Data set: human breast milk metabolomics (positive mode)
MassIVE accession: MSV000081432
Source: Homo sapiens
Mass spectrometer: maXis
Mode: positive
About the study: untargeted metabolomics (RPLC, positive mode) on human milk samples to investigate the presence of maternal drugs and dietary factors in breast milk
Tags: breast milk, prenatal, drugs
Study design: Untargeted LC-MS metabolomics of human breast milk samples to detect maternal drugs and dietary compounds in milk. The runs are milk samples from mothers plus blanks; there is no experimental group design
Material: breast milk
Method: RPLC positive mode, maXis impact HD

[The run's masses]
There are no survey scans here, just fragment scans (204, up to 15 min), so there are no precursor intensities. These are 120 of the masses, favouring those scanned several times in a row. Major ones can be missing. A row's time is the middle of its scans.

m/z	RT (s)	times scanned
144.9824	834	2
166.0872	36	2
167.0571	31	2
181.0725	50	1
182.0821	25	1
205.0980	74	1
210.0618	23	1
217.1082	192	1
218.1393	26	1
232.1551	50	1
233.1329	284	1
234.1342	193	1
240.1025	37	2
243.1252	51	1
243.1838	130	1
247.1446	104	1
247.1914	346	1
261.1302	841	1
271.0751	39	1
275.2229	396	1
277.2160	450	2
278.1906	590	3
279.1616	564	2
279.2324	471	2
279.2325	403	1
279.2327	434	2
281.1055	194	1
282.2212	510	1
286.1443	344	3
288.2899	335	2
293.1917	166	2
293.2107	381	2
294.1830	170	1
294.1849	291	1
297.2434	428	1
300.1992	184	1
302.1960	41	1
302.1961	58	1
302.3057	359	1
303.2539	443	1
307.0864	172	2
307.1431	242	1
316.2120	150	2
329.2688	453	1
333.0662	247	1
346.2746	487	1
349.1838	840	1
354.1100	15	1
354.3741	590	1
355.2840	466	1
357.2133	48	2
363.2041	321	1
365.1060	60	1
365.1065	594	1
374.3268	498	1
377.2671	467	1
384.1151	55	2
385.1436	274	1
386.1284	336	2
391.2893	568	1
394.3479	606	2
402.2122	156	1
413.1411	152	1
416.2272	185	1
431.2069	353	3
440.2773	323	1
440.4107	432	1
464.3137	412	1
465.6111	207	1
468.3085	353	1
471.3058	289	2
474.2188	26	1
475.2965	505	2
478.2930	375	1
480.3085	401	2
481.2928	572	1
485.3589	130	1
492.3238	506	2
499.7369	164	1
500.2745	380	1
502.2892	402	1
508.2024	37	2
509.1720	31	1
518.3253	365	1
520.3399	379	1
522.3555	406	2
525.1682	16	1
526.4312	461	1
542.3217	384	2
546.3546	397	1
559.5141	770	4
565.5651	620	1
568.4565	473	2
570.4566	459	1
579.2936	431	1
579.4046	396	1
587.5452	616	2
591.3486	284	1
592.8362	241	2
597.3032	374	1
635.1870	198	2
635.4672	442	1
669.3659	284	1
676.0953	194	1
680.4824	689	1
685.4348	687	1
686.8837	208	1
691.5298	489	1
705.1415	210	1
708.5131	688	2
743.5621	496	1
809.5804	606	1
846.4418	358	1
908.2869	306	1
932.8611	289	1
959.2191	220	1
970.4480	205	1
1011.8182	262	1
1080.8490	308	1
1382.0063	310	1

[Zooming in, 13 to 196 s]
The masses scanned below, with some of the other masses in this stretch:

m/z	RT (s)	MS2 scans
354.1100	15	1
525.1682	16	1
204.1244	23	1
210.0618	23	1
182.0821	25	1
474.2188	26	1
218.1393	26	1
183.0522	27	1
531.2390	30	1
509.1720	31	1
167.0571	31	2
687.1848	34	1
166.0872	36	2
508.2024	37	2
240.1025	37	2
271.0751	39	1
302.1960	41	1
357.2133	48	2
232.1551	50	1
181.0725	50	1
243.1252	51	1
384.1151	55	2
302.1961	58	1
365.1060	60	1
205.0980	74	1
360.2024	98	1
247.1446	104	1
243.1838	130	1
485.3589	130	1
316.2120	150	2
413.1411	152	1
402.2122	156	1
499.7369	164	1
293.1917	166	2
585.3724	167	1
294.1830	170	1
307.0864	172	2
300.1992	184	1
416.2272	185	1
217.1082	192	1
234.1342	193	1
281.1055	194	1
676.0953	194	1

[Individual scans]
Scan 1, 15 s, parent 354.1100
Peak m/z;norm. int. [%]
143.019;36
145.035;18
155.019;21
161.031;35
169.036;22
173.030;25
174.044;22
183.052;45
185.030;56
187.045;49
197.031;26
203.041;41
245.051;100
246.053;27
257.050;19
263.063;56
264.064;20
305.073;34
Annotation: Formula candidates: C16H18F2N3O2S+, score 0.86. Top candidate: [M+H]+ of C16H17F2N3O2S.

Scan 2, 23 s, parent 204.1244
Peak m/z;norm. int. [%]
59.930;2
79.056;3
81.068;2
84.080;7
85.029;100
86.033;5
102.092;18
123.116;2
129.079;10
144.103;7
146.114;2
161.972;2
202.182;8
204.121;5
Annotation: Tentatively Acetylcarnitine, CC(=O)OC(CC(=O)O)C[N+](C)(C)C or a related isomer (C9H18NO4, [M]+). Estimated probability 0.63.
Peak assignments: 84.080 = C5H10N+ loss of C4H8O4; 85.029 = C4H5O2+ loss of C5H13NO2; 102.092 = C5H12NO+ loss of C4H6O3; 144.103 = C7H14NO2+ loss of C2H4O2; 204.121 = precursor

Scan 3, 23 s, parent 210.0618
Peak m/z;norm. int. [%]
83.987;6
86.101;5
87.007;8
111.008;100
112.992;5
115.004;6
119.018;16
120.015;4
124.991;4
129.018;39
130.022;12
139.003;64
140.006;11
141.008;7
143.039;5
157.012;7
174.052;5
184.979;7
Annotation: Likely Citric acid, O=C(O)CC(O)(CC(=O)O)C(=O)O (C6H8O7, [M+NH4]+). Estimated probability 0.75.
Peak assignments: 87.007 = C3H3O3+ loss of C3H9NO4; 111.008 = C5H3O3+; 115.004 = C4H3O4+; 129.018 = C5H5O4+; 157.012 = C6H5O5+ loss of 2 H2O + NH3
Chance of each structure for C6H8O7 [M+NH4]+: Citric acid, O=C(O)CC(O)(CC(=O)O)C(=O)O (0.75); other (0.25)

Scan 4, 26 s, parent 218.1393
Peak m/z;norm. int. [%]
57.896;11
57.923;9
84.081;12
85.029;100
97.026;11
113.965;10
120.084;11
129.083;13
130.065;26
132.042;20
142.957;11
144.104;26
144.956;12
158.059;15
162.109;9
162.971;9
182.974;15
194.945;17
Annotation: Tentative composition C10H20NO4+. Estimated probability 0.84.
Peak assignments: 84.081 = C5H10N+ loss of C5H10O4; 85.029 = C4H5O2+ loss of C6H15NO2; 130.065 = C9H8N+

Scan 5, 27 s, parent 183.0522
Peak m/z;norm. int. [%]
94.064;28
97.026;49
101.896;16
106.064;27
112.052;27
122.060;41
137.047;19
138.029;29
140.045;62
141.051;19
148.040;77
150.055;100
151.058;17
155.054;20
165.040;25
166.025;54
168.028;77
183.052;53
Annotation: Composition C6H7N4O3+; not identified further. Estimated probability 0.97.
Peak assignments: 112.052 = C4H6N3O+ loss of C2HNO2; 137.047 = C5H5N4O+ loss of CH2O2; 138.029 = C5H4N3O2+ loss of CH3NO; 140.045 = C5H6N3O2+ loss of HNCO; 165.040 = C6H5N4O2+ loss of H2O; 166.025 = C6H4N3O3+ loss of NH3; 183.052 = precursor

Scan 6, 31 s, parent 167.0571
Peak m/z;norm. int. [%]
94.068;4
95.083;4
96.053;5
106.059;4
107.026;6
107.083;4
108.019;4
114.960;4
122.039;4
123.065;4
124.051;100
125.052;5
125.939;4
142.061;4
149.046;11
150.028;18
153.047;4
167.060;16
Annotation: Likely formula C6H6N4O2 ([M+H]+, ion C6H7N4O2+). This scan alone may not settle the call. Estimated probability 0.89.
Peak assignments: 107.026 = C5H3N2O+ loss of CH4N2O; 124.051 = C5H6N3O+ loss of HNCO; 149.046 = C6H5N4O+ loss of H2O
Chance of each structure for C6H6N4O2 [M+H]+: 3-Methylxanthine, Cn1c(=O)[nH]c(=O)c2[nH]cnc21 (0.11); 5,8-dihydro-1H-pteridine-2,4-dione, O=c1[nH]c2c(c(=O)[nH]1)NC=CN2 (0.05); 1-Methylxanthine, Cn1c(=O)[nH]c2nc[nH]c2c1=O (0.05); other (0.79)

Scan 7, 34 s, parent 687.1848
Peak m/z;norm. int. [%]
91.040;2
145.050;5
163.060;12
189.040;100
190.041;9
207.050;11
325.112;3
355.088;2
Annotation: Formula candidates: C29H35O19+, score 0.19.

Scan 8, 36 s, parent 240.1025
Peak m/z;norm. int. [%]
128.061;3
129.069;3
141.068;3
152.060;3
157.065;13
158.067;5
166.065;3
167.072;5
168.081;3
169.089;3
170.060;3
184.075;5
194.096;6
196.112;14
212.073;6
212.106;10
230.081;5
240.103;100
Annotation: C15H14NO2+ fits the precursor's mass; [M+H]+ of C15H13NO2. Structure not assigned.
Peak assignments: 129.069 = C10H9+ loss of C5H5NO2; 157.065 = C11H9O+ loss of C4H5NO; 166.065 = C12H8N+ loss of C3H6O2; 168.081 = C12H10N+ loss of C3H4O2; 170.060 = C11H8NO+ loss of C4H6O; 194.096 = C14H12N+ loss of CH2O2; 196.112 = C14H14N+ loss of CO2; 212.073 = C13H10NO2+ loss of C2H4; 212.106 = C14H14NO+ loss of CO; 240.103 = precursor

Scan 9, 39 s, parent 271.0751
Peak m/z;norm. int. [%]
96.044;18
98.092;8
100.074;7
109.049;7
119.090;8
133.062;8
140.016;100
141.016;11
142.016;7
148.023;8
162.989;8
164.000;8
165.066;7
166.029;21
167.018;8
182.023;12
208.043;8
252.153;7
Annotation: Tentative composition C11H15N2O4S+. Estimated probability 0.52.
Peak assignments: 96.044 = C5H6NO+ loss of C6H9NO3S; 100.074 = C5H10NO+ loss of C6H5NO3S; 109.049 = C3H9O4+ loss of C8H6N2S; 133.062 = C4H9N2O3+ loss of C7H6OS; 140.016 = C6H6NOS+ loss of C5H9NO3; 142.016 = C2H8NO4S+ loss of C9H7N; 148.023 = C8H6NS+ loss of C3H9NO4; 164.000 = C4H6NO4S+ loss of C7H9N; 165.066 = C8H9N2O2+ loss of C3H6O2S; 167.018 = C8H7O2S+ loss of C3H8N2O2; 208.043 = C10H10NO2S+ loss of CH5NO2
Chance of each structure for C11H14N2O4S [M+H]+: 3-(Cystein-S-yl)paracetamol, CC(=O)Nc1ccc(O)c(SCC(N)C(=O)O)c1 (0.34); CC(=O)Nc1ccc(SCC(N)C(=O)O)cc1O (in silico) (0.03); other (0.63)

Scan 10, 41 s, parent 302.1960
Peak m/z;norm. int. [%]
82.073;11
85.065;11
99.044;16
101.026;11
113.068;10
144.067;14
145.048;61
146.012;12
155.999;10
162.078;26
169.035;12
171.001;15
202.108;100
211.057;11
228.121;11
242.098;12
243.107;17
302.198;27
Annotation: Tentative composition C15H28NO5+. Estimated probability 0.54.
Peak assignments: 85.065 = C5H9O+; 99.044 = C5H7O2+; 144.067 = C6H10NO3+ loss of C9H18O2; 145.048 = C6H9O4+ loss of C9H19NO; 202.108 = C9H16NO4+ loss of C6H12O; 302.198 = precursor
Chance of each structure for C15H27NO5 [M+H]+: CC1(C)CC(O)CC(C)(C)N1CCOC(=O)CCOC=O (0.15); CC1(C)CC(O)CC(C)(C)N1CCOC(=O)CCC(=O)O (0.09); other (0.76)

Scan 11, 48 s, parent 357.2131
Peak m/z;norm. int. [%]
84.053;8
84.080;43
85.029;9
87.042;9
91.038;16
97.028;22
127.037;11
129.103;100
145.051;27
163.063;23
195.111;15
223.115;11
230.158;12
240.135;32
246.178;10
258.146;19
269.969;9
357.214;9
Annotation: Tentative composition C16H29N4O5+. This scan alone may not settle the call. Estimated probability 0.78.
Peak assignments: 84.080 = C5H10N+; 85.029 = C4H5O2+; 91.038 = C3H7O3+; 129.103 = C6H13N2O+; 240.135 = C11H18N3O3+ loss of C5H11NO2; 258.146 = C11H20N3O4+ loss of C5H9NO; 357.214 = precursor

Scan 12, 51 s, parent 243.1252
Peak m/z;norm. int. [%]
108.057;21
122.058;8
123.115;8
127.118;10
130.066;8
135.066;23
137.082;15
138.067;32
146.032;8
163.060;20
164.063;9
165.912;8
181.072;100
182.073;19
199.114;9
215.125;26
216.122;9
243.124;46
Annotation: Tentative composition C13H15N4O+. This scan alone may not settle the call.

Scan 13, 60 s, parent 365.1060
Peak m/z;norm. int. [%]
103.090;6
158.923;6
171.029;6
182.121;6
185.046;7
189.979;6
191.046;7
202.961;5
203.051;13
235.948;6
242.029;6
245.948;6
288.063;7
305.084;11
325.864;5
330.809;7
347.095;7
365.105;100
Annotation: Tentative composition C12H22NaO11+.

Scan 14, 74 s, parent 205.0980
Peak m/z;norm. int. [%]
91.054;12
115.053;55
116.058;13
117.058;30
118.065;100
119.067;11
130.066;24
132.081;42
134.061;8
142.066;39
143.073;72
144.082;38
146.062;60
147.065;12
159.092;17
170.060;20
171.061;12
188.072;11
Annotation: Likely Tryptophan, NC(Cc1c[nH]c2ccccc12)C(=O)O (C11H12N2O2, [M+H]+). Estimated probability 0.70.
Peak assignments: 91.054 = C7H7+ loss of C4H6N2O2; 115.053 = C9H7+ loss of C2H6N2O2; 118.065 = C8H8N+ from *c1c[nH]c2ccccc12; 130.066 = C9H8N+ indolylmethyl (quinolinium); 132.081 = C9H10N+ from *Cc1c[nH]c2ccccc12; 134.061 = C8H8NO+ loss of C3H5NO; 142.066 = C10H8N+ loss of CH5NO2; 144.082 = C10H10N+ loss of CH3NO2; 159.092 = C10H11N2+ tryptophan immonium; 170.060 = C11H8NO+ loss of H2O + NH3; 188.072 = C11H10NO2+ loss of NH3
Chance of each structure for C11H12N2O2 [M+H]+: Tryptophan, NC(Cc1c[nH]c2ccccc12)C(=O)O (0.70); other (0.30)

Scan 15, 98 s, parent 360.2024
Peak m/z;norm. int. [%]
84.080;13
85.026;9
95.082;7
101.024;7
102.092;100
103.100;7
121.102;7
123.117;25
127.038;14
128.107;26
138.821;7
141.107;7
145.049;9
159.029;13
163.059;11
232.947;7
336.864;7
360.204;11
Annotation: Fragments with one fitting formula: 121.102 C9H13+, 103.100 C3H11N4+, 84.080 C5H10N+. Formula candidates: C17H30NO7+, score 0.49.

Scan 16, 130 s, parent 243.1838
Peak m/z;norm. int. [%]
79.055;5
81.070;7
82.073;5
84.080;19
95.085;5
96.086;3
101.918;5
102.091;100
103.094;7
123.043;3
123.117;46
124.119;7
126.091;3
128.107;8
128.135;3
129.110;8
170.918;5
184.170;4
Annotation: Fragments with one fitting formula: 84.080 C5H10N+, 79.055 C6H7+.

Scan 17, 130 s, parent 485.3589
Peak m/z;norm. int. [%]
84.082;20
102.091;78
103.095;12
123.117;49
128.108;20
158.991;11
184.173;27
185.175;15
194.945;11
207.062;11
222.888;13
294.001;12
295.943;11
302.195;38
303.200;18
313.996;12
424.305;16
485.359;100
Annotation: Tentative composition C26H49N2O6+.

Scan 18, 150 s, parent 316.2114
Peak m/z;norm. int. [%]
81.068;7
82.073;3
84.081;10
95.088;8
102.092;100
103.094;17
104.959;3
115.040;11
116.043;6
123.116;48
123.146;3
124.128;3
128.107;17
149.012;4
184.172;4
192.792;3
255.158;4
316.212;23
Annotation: Likely formula C16H29NO5 ([M+H]+, ion C16H30NO5+). Estimated probability 0.88. Class: Fatty Acyls.
Peak assignments: 84.081 = C5H10N+; 102.092 = C5H12NO+; 115.040 = C5H7O3+; 123.116 = C9H15+ loss of C7H15NO5; 128.107 = C7H14NO+ loss of C9H16O4; 316.212 = precursor
Chance of each structure for C16H29NO5 [M+H]+: COC(=O)CCC(=O)OCCN1C(C)(C)CC(O)CC1(C)C (0.11); CC1(C)CC(OC(=O)CCCC(=O)O)CC(C)(C)N1CCO (in silico) (0.03); COC(=O)CCC(=O)OC1CC(C)(C)N(CCO)C(C)(C)C1 (in silico) (0.03); other (0.83)

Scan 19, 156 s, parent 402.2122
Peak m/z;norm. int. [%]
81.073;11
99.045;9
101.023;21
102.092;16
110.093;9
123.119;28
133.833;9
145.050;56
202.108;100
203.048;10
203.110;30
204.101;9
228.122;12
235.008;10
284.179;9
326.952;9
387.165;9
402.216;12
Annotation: Likely formula C19H31NO8 ([M+H]+, ion C19H32NO8+). This scan alone may not settle the call. Estimated probability 0.92.
Peak assignments: 99.045 = C5H7O2+; 101.023 = C4H5O3+; 102.092 = C5H12NO+; 145.050 = C6H9O4+; 202.108 = C9H16NO4+; 204.101 = C12H14NO2+; 228.122 = C11H18NO4+ loss of C8H14O4; 402.216 = precursor
Chance of each structure for C19H31NO8 [M+H]+: CC1(C)CC(OC(=O)CCC(=O)O)CC(C)(C)N1CCOC(=O)CCC(=O)O (in silico) (0.20); other (0.80)

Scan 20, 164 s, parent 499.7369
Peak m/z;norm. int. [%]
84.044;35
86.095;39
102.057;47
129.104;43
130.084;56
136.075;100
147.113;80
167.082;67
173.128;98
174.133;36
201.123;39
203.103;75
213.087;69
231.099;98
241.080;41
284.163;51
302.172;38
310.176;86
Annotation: Fragments with one fitting formula: 129.104 C6H13N2O+, 86.095 C5H12N+.

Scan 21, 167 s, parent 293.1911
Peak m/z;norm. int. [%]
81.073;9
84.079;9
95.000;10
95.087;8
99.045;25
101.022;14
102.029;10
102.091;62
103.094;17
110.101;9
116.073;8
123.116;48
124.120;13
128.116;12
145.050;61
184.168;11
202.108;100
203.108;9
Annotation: Fragments with one fitting formula: 95.087 C7H11+, 84.079 C5H10N+.

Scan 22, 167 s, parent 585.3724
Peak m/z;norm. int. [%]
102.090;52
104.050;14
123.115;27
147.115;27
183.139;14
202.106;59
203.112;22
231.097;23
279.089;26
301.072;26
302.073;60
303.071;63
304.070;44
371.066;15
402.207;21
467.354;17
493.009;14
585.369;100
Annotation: Fragments with one fitting formula: 104.050 C7H6N+.

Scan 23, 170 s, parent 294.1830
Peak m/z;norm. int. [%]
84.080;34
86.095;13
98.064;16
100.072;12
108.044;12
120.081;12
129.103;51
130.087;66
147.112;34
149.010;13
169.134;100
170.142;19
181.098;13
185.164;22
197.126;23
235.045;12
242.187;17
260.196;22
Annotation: Losses from the precursor: H2S to 260.196. Fragments with one fitting formula: 120.081 C8H10N+, 86.095 C5H12N+, 84.080 C5H10N+. Formula candidates: C15H24N3O3+, score 0.17.

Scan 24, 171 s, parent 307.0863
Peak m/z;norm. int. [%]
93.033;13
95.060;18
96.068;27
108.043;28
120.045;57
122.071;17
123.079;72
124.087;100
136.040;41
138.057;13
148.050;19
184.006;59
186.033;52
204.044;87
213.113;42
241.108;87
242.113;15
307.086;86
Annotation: Likely Cc1cc(C)nc(NS(=O)(=O)c2ccc(NC=O)cc2)n1 (C13H14N4O3S, [M+H]+). Estimated probability 0.71.
Peak assignments: 93.033 = C6H5O+; 95.060 = C5H7N2+; 120.045 = C7H6NO+ from *c1ccc(NC=O)cc1; 122.071 = C6H8N3+ from *Nc1nc(C)cc(C)n1; 124.087 = C6H10N3+ from *Nc1nc(C)cc(C)n1; 136.040 = C7H6NO2+ loss of C6H9N3OS; 148.050 = C7H6N3O+ loss of C6H9NO2S; 184.006 = C7H6NO3S+ from *S(=O)(=O)c1ccc(NC=O)cc1; 186.033 = C6H8N3O2S+ from *S(=O)(=O)Nc1nc(C)cc(C)n1; 204.044 = C6H10N3O3S+ loss of C7H5N; 213.113 = C12H13N4+ loss of CH2O3S; 241.108 = C13H13N4O+ loss of H2O2S; 307.086 = precursor
Chance of each structure for C13H14N4O3S [M+H]+: Cc1cc(C)nc(NS(=O)(=O)c2ccc(NC=O)cc2)n1 (0.71); other (0.29)

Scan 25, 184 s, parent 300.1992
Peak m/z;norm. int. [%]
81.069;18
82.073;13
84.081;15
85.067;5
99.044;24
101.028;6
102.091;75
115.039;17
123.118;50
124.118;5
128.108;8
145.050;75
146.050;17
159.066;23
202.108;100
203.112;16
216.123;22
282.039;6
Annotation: Reads as magnesium adduct ion (MgC12H31NO4Na+). Estimated probability 0.56.

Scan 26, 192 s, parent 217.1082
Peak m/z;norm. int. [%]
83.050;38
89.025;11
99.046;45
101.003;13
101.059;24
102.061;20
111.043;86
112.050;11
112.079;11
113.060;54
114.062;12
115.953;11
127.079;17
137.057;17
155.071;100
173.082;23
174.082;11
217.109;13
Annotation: Tentatively Lactone G (AA-DEG), O=C1CCCCC(=O)OCCOCCO1 or a related isomer (C10H16O5, [M+H]+). Estimated probability 0.53.
Peak assignments: 83.050 = C5H7O+ loss of C5H10O4; 89.025 = C3H5O3+ loss of C7H12O2; 99.046 = C5H7O2+ loss of C5H10O3; 101.059 = C5H9O2+ loss of C5H8O3; 111.043 = C6H7O2+ loss of C4H10O3; 113.060 = C6H9O2+ loss of C4H8O3; 155.071 = C8H11O3+ loss of C2H6O2; 173.082 = C8H13O4+ loss of C2H4O; 217.109 = precursor
Chance of each structure: Lactone G (AA-DEG), O=C1CCCCC(=O)OCCOCCO1 as [M+H]+ (0.30); bis(2-hydroxyethyl) hexanedioate, O=C(CCCCC(=O)OCCO)OCCO as [M+H-H2O]+ (0.21); other (0.49)

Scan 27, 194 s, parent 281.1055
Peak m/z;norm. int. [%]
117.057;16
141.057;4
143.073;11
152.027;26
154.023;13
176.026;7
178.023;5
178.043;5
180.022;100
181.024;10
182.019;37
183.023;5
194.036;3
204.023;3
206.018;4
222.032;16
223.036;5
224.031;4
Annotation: Composition C14H18ClN2O2+; not identified further. Estimated probability 0.94.
Peak assignments: 152.027 = C8H7ClN+ loss of C6H11NO2; 176.026 = C10H7ClN+ loss of C4H11NO2; 178.043 = C10H9ClN+ loss of C4H9NO2; 180.022 = C9H7ClNO+ loss of C5H11NO; 222.032 = C11H9ClNO2+ loss of C3H9N

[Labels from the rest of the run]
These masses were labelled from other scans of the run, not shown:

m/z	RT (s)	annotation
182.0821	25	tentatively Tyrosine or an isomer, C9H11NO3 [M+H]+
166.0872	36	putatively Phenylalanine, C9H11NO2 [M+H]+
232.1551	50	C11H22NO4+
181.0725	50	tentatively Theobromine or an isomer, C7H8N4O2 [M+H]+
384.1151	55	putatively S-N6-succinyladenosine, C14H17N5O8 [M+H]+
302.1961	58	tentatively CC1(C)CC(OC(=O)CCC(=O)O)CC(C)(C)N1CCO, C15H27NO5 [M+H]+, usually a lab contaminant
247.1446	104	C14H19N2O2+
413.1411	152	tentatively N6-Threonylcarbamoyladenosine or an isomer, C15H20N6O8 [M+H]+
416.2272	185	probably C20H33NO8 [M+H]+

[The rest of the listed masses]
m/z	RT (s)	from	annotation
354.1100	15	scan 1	unassigned
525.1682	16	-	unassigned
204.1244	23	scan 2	tentatively Acetylcarnitine or an isomer, C9H18NO4 [M]+
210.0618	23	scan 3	likely Citric acid, C6H8O7 [M+NH4]+
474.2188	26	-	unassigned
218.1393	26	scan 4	tentatively C10H20NO4+
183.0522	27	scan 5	C6H7N4O3+
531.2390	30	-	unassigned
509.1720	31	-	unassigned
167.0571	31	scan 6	probably C6H6N4O2 [M+H]+
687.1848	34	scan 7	unassigned
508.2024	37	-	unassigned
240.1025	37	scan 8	probably C15H13NO2 [M+H]+
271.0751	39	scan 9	tentatively C11H15N2O4S+
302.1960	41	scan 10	tentatively C15H28NO5+
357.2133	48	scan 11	tentatively C16H29N4O5+
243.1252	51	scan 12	tentatively C13H15N4O+
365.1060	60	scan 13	tentatively C12H22NaO11+
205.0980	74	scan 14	likely Tryptophan, C11H12N2O2 [M+H]+
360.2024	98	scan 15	unassigned
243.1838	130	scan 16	unassigned
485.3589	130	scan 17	tentatively C26H49N2O6+
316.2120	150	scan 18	probably C16H29NO5 [M+H]+
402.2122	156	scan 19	probably C19H31NO8 [M+H]+
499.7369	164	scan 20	unassigned
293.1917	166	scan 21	unassigned
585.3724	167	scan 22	unassigned
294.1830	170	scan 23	unassigned
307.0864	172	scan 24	likely Cc1cc(C)nc(NS(=O)(=O)c2ccc(NC=O)cc2)n1, C13H14N4O3S [M+H]+
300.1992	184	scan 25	probably a magnesium adduct ion
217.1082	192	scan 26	tentatively Lactone G (AA-DEG) or an isomer, C10H16O5 [M+H]+, usually a lab contaminant
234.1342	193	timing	probably [M+NH4]+ of the molecule that gives 217.1082 (tentatively Lactone G (AA-DEG) or an isomer), usually a lab contaminant
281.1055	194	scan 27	C14H18ClN2O2+
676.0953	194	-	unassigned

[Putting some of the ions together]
- At 192 s, 2 masses probably come from one molecule, tentatively Lactone G (AA-DEG) or an isomer (C10H16O5), usually a lab contaminant: 217.1082 [M+H]+ and 234.1342 [M+NH4]+.